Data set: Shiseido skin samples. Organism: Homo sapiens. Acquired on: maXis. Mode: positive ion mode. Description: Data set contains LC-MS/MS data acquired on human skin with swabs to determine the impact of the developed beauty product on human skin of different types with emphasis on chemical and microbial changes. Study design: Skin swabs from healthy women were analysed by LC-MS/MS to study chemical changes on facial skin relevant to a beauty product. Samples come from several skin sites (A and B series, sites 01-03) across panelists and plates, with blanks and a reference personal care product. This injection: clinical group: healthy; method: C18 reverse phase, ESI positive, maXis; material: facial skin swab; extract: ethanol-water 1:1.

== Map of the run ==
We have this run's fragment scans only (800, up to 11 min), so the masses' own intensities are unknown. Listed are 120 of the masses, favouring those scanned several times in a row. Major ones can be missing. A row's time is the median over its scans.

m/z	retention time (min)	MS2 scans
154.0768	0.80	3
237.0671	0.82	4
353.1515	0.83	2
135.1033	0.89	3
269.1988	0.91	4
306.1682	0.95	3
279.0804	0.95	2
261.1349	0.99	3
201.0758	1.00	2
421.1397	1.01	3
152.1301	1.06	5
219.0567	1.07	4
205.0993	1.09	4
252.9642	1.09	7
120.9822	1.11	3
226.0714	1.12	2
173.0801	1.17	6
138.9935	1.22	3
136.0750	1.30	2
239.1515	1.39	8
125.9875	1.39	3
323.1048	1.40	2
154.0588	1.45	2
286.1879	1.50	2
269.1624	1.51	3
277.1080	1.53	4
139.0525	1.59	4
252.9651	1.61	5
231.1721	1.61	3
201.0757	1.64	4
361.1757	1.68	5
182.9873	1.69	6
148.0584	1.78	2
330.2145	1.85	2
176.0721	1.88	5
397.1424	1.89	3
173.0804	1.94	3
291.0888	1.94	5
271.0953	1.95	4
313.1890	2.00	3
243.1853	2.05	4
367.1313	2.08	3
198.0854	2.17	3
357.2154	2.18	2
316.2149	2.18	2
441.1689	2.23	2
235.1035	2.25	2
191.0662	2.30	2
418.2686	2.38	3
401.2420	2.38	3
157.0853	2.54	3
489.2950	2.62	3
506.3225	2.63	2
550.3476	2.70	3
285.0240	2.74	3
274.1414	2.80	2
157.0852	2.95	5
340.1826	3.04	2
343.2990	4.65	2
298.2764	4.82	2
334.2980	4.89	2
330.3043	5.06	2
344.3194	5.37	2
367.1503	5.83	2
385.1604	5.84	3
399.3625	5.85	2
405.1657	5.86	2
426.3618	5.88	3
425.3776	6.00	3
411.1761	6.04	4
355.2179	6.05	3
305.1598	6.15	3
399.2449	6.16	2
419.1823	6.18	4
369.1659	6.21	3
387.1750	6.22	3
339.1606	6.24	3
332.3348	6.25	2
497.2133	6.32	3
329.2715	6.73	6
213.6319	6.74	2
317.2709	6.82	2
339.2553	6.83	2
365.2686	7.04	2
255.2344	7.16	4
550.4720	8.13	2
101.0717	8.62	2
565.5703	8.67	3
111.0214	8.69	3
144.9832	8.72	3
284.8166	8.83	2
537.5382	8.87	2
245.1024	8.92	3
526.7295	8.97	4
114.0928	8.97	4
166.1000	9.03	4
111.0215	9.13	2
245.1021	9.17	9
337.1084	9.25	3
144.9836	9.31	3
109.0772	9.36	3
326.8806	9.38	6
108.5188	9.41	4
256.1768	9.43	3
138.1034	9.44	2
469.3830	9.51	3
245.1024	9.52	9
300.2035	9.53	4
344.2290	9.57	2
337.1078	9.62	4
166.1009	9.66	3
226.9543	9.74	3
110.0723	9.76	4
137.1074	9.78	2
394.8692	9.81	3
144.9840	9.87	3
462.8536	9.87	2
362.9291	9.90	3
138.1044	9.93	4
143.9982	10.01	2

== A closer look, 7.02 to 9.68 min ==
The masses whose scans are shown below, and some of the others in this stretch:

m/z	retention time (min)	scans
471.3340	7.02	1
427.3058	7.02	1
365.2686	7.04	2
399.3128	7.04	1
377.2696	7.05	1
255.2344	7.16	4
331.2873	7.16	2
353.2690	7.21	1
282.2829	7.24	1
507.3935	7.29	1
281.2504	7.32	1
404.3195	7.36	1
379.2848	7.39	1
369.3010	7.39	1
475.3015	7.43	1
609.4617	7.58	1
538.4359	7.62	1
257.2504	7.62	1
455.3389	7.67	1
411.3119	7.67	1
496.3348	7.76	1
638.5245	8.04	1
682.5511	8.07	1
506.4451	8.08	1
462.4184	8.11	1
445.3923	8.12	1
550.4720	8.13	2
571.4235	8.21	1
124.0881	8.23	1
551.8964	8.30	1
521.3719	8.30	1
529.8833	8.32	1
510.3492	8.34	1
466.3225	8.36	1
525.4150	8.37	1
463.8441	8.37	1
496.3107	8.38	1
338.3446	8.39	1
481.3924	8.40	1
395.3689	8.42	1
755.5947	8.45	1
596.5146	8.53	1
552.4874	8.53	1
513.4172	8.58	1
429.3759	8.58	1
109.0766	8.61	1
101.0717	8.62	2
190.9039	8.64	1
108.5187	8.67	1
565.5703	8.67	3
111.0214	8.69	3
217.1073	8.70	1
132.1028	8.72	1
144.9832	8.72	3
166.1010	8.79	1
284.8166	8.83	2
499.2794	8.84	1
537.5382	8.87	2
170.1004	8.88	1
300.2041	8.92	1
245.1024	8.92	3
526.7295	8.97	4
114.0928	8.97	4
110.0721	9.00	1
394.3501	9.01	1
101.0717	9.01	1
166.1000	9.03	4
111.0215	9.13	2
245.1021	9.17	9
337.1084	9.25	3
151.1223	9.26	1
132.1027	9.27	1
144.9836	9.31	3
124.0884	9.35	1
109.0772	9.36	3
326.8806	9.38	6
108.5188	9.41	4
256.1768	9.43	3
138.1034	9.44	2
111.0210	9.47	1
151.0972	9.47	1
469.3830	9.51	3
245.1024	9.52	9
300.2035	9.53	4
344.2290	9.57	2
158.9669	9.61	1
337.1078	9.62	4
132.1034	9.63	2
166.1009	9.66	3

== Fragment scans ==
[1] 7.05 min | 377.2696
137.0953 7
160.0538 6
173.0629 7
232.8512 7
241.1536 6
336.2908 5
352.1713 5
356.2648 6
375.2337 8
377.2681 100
The ion is C21H38NaO4+. Another ion of the same compound would help confirm this.

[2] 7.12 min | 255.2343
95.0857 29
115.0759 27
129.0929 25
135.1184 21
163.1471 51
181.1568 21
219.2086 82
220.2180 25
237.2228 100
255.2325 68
The ion is C16H31O2+. Estimated probability 0.94.
Assigned peaks: m/z 255.2325 precursor; m/z 237.2228 C16H29O+ (H2O lost); m/z 219.2086 C16H27+ (2 H2O lost); m/z 181.1568 C12H21O+ (C4H10O lost); m/z 135.1184 C10H15+; m/z 129.0929 C7H13O2+ (C9H18 lost); m/z 115.0759 C6H11O2+ (C10H20 lost); m/z 95.0857 C7H11+ (C9H20O2 lost)

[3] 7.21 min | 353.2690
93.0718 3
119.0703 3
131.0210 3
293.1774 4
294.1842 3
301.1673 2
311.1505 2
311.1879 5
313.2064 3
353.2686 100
The ion is C19H38NaO4+. Another ion of the same compound would help confirm this.

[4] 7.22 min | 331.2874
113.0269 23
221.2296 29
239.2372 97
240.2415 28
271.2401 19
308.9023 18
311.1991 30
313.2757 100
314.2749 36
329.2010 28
Likely formula C19H38O4 ([M+H]+, ion C19H39O4+). Much of the strong signal is not assigned to this ion.

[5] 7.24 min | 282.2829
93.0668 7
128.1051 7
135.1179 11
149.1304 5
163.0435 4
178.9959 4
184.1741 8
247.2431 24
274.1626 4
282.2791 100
The ion is C18H36NO+. This scan alone may not settle the call.

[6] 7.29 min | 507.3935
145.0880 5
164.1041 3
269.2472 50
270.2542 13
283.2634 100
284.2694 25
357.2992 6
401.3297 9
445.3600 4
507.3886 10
Tentative composition C27H55O8+. Estimated probability 0.58.
Candidates for C27H54O8 [M+H]+, with the chance of each: CCCCCCCCCCCCCCCC(=O)OCCOCC(O)COCCOCCOCCO (in silico) 0.14; other 0.86
Assigned peaks: m/z 507.3886 precursor; m/z 401.3297 C23H45O5+ (C4H10O3 lost); m/z 357.2992 C21H41O4+ (C6H14O4 lost); m/z 283.2634 C18H35O2+; m/z 269.2472 C17H33O2+

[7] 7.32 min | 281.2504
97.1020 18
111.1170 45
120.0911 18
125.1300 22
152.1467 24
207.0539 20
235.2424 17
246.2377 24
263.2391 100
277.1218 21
Likely formula C18H32O2 ([M+H]+, ion C18H33O2+). Estimated probability 0.76.
Assigned peaks: m/z 263.2391 C18H31O+ (H2O lost); m/z 235.2424 C17H31+ (CH2O2 lost); m/z 111.1170 C8H15+ (C10H18O2 lost); m/z 97.1020 C7H13+ (C11H20O2 lost)

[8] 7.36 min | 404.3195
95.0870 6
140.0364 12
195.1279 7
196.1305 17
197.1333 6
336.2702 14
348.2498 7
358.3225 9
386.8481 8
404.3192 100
Fragments with one fitting formula: 95.0870 C7H11+. Ranked ion formulas (unconfirmed): C22H46NO3S+, score 0.33. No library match.

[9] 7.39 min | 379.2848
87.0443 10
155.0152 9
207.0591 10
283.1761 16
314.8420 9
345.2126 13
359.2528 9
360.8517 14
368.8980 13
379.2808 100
The ion is C21H40NaO4+. Another ion of the same compound would help confirm this.

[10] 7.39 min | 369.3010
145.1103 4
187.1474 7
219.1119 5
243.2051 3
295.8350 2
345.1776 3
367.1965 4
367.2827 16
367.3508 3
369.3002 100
Likely formula C22H40O4 ([M+H]+, ion C22H41O4+).

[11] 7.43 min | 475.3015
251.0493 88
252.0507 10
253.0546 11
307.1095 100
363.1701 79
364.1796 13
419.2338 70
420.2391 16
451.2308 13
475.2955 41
Tentative composition C28H44O4P+. Estimated probability 0.59.
Candidates for C28H43O4P [M+H]+, with the chance of each: bis(2,4-ditert-butylphenyl) hydrogen phosphate, CC(C)(C)c1ccc(OP(=O)(O)Oc2ccc(C(C)(C)C)cc2C(C)(C)C)c(C(C)(C)C)c1 0.47; other 0.53
Assigned peaks: m/z 475.2955 precursor; m/z 419.2338 C24H36O4P+ (C4H8 lost); m/z 363.1701 C20H28O4P+ (C8H16 lost); m/z 307.1095 C16H20O4P+ (C12H24 lost)

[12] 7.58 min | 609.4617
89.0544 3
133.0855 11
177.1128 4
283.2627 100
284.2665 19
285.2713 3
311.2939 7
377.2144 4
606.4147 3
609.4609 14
Tentatively CCCCCCCCCCCCCCCC(=O)OCCOCCOCCOCCOCCOCCOCCOCCO or a related isomer (C32H64O10, [M+H]+). Estimated probability 0.69.
Assigned peaks: m/z 609.4609 precursor; m/z 311.2939 C20H39O2+; m/z 283.2627 C18H35O2+; m/z 133.0855 C6H13O3+

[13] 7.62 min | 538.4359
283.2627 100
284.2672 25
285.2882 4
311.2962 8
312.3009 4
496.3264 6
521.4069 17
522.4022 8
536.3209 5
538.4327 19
Tentative composition C28H60NO8+. Another ion of the same compound would help confirm this. Estimated probability 0.61.
Assigned peaks: m/z 538.4327 precursor; m/z 522.4022 C27H56NO8+ (CH4 lost); m/z 521.4069 C28H57O8+ (NH3 lost); m/z 283.2627 C18H35O2+

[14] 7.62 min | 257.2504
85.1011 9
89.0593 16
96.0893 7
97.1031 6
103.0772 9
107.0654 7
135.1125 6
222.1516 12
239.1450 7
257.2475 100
The ion is C16H33O2+. This scan alone may not settle the call.

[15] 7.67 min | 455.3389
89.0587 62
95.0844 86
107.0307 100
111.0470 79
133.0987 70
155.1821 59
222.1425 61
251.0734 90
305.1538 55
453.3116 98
Tentative composition C24H48NaO6+. Another ion of the same compound would help confirm this.

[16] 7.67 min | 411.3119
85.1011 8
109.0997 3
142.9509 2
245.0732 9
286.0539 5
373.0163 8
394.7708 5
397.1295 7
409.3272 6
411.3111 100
Tentative composition C24H43O5+. This scan alone may not settle the call.

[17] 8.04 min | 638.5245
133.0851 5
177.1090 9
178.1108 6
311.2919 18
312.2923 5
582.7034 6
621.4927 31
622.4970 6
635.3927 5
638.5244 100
Mass differences fit NH3 to 621.4927. Formula: undetermined. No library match.

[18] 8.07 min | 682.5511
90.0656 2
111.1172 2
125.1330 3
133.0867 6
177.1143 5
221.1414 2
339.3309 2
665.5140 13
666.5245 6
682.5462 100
Fragments with one fitting formula: 125.1330 C9H17+, 111.1172 C8H15+. Formula: undetermined. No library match.

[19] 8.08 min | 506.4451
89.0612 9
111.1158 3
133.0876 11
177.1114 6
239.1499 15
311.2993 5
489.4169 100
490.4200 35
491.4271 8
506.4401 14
Tentatively CCCCCCCCC=CCCCCCCCCOCCOCCOCCOCCOCCO or a related isomer (C28H56O6, [M+NH4]+). Estimated probability 0.58.
Assigned peaks: m/z 506.4401 precursor; m/z 489.4169 C28H57O6+ (NH3 lost); m/z 239.1499 C10H23O6+

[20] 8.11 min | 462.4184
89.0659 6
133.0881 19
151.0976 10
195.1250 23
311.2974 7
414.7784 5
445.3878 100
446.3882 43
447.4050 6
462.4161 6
The ion is C26H56NO5+. Estimated probability 0.99.
Assigned peaks: m/z 462.4161 precursor; m/z 445.3878 C26H53O5+ (NH3 lost); m/z 151.0976 C6H15O4+

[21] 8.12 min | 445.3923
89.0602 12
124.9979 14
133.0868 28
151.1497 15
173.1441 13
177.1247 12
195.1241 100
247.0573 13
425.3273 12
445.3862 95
Tentative composition C26H53O5+. Another ion of the same compound would help confirm this. Estimated probability 0.86.
Assigned peaks: m/z 445.3862 precursor; m/z 195.1241 C8H19O5+; m/z 151.1497 C11H19+

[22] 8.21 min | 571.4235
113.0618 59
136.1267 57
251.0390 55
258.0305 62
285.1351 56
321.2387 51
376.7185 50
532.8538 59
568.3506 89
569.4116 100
Tentative composition C30H60NaO8+. Another ion of the same compound would help confirm this. Much of the strong signal is not assigned to this ion.

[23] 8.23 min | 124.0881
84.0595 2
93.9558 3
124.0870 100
Tentative composition C6H10N3+. This scan alone may not settle the call.

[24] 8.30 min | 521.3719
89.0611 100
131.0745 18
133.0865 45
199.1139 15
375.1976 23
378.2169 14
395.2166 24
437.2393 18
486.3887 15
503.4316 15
Fragments with one fitting formula: 89.0611 C4H9O2+. Possible markers: 89.0611 (polyethylene glycol unit). Formula: undetermined. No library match.

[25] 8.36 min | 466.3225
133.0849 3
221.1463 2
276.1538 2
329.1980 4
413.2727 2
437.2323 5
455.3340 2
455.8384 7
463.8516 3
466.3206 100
Formula: undetermined. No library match.

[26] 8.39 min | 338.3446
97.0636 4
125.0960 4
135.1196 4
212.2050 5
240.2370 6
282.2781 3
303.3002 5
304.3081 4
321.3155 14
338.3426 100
Tentatively the lipid FA 22:1 amide (C22H43NO, [M+H]+).

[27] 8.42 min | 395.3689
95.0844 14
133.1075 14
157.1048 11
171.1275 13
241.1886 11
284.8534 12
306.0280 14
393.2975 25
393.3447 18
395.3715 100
Tentative composition C29H47+. This scan alone may not settle the call. Much of the strong signal is not assigned to this ion.

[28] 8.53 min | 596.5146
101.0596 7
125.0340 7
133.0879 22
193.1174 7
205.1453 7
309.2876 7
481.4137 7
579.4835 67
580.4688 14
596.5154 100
Tentative composition C32H70NO8+. This scan alone may not settle the call. Estimated probability 0.89.
Assigned peaks: m/z 596.5154 precursor; m/z 579.4835 C32H67O8+ (NH3 lost); m/z 205.1453 C10H21O4+; m/z 101.0596 C5H9O2+

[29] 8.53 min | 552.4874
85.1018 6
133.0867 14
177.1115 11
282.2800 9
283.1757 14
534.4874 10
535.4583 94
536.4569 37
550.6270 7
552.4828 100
Tentative composition C30H66NO7+. Estimated probability 0.88. Likely class: Organooxygen compounds. This scan alone may not settle the call.
Assigned peaks: m/z 552.4828 precursor; m/z 536.4569 C29H62NO7+ (CH4 lost); m/z 535.4583 C30H63O7+ (NH3 lost); m/z 283.1757 C12H27O7+; m/z 282.2800 C18H36NO+; m/z 85.1018 C6H13+

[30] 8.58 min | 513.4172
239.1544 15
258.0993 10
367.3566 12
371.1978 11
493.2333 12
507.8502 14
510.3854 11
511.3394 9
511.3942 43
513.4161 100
Tentative composition C28H58NaO6+. Another ion of the same compound would help confirm this.

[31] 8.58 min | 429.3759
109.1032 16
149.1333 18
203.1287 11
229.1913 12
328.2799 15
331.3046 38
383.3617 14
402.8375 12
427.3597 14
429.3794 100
Fragments with one fitting formula: 149.1333 C11H17+, 109.1032 C8H13+. Formula: undetermined. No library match.

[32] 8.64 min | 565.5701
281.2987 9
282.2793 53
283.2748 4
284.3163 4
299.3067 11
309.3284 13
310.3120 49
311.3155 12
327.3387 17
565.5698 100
[M+H]+ of C36H72N2O2; probably N-[2-(hexadecanoylamino)ethyl]octadecanamide, CCCCCCCCCCCCCCCCCC(=O)NCCNC(=O)CCCCCCCCCCCCCCC or a near isomer. Estimated probability 0.71.
Assigned peaks: m/z 565.5698 precursor; m/z 327.3387 C20H43N2O+; m/z 310.3120 C20H40NO+; m/z 309.3284 C20H41N2+; m/z 299.3067 C18H39N2O+; m/z 283.2748 C17H35N2O+; m/z 282.2793 C18H36NO+; m/z 281.2987 C18H37N2+

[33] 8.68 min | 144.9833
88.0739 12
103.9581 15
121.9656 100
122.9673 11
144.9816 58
Tentative composition C5H2N2NaS+. This scan alone may not settle the call. Much of the strong signal is not assigned to this ion.

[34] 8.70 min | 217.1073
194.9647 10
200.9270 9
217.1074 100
Reads as inorganic or metal-containing ion. This scan alone may not settle the call. Estimated probability 0.65.

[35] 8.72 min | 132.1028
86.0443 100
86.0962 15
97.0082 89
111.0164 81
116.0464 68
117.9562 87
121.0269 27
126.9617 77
Mass differences fit CH2O2 to 86.0962. Fragments with one fitting formula: 86.0962 C5H12N+. Possible markers: 86.0962 (leucine or isoleucine immonium). Formula: undetermined. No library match.

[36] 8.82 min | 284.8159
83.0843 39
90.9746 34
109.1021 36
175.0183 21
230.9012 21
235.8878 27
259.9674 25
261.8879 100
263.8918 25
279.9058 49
Fragments with one fitting formula: 83.0843 C6H11+. Formula: undetermined. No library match.

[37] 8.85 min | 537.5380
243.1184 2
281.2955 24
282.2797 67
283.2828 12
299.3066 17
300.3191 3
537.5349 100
Tentatively N-[2-(hexadecanoylamino)ethyl]hexadecanamide, CCCCCCCCCCCCCCCC(=O)NCCNC(=O)CCCCCCCCCCCCCCC or a related isomer (C34H68N2O2, [M+H]+). Estimated probability 0.65.
Assigned peaks: m/z 537.5349 precursor; m/z 299.3066 C18H39N2O+; m/z 282.2797 C18H36NO+; m/z 281.2955 C18H37N2+

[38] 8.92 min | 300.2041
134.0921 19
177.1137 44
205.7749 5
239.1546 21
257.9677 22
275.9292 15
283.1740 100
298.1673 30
Tentative composition C12H30NO7+. This scan alone may not settle the call.

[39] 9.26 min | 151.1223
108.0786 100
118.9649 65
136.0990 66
Tentative composition C9H15N2+.

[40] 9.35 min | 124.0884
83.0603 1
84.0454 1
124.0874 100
The ion is C6H10N3+. Possibly formed in the source. Estimated probability 0.95.
Assigned peaks: m/z 124.0874 precursor; m/z 83.0603 C4H7N2+ (C2H3N lost)

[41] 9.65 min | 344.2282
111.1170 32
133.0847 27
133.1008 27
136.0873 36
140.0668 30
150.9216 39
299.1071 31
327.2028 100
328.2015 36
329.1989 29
Mass differences fit NH3 to 327.2028. Fragments with one fitting formula: 111.1170 C8H15+. Formula: undetermined. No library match.

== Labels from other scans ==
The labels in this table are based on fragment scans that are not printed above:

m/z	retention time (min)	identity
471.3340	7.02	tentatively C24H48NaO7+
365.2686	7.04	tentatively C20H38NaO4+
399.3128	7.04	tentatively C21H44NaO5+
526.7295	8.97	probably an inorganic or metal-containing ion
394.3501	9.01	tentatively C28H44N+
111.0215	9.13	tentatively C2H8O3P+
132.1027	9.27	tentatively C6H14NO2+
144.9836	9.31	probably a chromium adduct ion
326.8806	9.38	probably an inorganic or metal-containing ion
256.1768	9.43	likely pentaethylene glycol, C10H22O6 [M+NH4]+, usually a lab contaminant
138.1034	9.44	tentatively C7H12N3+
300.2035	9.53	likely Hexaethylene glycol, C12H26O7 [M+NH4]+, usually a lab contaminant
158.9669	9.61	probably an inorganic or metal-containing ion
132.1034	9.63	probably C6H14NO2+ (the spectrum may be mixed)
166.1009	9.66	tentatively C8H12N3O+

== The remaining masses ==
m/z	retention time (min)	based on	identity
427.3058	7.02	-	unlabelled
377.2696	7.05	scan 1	probably C21H38NaO4+
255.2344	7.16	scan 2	C16H31O2+
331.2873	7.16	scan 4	probably C19H38O4 [M+H]+ (the spectrum may be mixed)
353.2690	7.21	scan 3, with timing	probably [M+Na]+ of the molecule that gives 331.2873 (C19H38O4)
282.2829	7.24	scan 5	probably C18H36NO+
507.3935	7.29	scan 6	tentatively C27H55O8+
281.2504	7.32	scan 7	probably C18H32O2 [M+H]+
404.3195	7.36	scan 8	unlabelled
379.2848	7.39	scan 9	probably C21H40NaO4+
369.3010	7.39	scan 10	probably C22H40O4 [M+H]+
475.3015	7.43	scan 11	tentatively C28H44O4P+
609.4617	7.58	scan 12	tentatively CCCCCCCCCCCCCCCC(=O)OCCOCCOCCOCCOCCOCCOCCOCCO or an isomer, C32H64O10 [M+H]+, usually a lab contaminant
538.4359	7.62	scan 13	tentatively C28H60NO8+
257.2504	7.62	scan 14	probably C16H33O2+
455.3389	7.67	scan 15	tentatively C24H48NaO6+
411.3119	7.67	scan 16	tentatively C24H43O5+
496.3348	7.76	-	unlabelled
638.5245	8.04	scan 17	unlabelled
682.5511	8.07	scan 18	unlabelled
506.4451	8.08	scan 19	tentatively CCCCCCCCC=CCCCCCCCCOCCOCCOCCOCCOCCO or an isomer, C28H56O6 [M+NH4]+, usually a lab contaminant
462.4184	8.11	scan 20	C26H56NO5+
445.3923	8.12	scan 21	tentatively C26H53O5+
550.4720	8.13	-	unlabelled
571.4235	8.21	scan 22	tentatively C30H60NaO8+ (the spectrum may be mixed)
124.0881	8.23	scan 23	tentatively C6H10N3+
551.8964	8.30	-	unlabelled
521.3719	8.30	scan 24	unlabelled
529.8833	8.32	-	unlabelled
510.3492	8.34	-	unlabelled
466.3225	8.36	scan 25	unlabelled
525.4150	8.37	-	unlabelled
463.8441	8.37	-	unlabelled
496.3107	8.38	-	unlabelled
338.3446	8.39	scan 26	tentatively FA 22:1 amide, C22H43NO [M+H]+, usually a lab contaminant
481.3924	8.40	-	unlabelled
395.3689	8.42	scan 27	tentatively C29H47+ (the spectrum may be mixed)
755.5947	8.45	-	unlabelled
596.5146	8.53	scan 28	tentatively C32H70NO8+
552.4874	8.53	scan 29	tentatively C30H66NO7+
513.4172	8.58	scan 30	tentatively C28H58NaO6+
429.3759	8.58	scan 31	unlabelled
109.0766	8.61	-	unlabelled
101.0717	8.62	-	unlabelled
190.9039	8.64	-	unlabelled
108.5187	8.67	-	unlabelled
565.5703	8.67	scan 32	likely N-[2-(hexadecanoylamino)ethyl]octadecanamide or an isomer, C36H72N2O2 [M+H]+, usually a lab contaminant
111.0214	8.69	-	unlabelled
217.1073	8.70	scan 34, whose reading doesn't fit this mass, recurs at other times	unlabelled (perhaps background, or a peak's tail)
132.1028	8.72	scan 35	unlabelled
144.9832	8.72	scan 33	tentatively C5H2N2NaS+ (the spectrum may be mixed)
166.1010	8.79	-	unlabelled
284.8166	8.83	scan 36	unlabelled
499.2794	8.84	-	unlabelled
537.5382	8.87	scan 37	tentatively N-[2-(hexadecanoylamino)ethyl]hexadecanamide or an isomer, C34H68N2O2 [M+H]+, usually a lab contaminant
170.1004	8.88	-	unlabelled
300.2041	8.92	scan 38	tentatively C12H30NO7+
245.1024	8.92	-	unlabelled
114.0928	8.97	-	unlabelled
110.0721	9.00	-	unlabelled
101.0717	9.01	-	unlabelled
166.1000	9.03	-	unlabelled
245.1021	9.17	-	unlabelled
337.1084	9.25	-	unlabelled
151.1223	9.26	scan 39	tentatively C9H15N2+
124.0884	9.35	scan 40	probably C6H10N3+
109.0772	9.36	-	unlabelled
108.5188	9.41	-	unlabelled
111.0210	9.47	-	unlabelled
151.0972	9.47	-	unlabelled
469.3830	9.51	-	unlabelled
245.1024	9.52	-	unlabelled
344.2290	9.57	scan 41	unlabelled
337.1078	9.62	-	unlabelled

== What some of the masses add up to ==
- At 7.16 min, 2 masses probably come from one molecule, C19H38O4: 331.2873 [M+H]+ and 353.2690 [M+Na]+.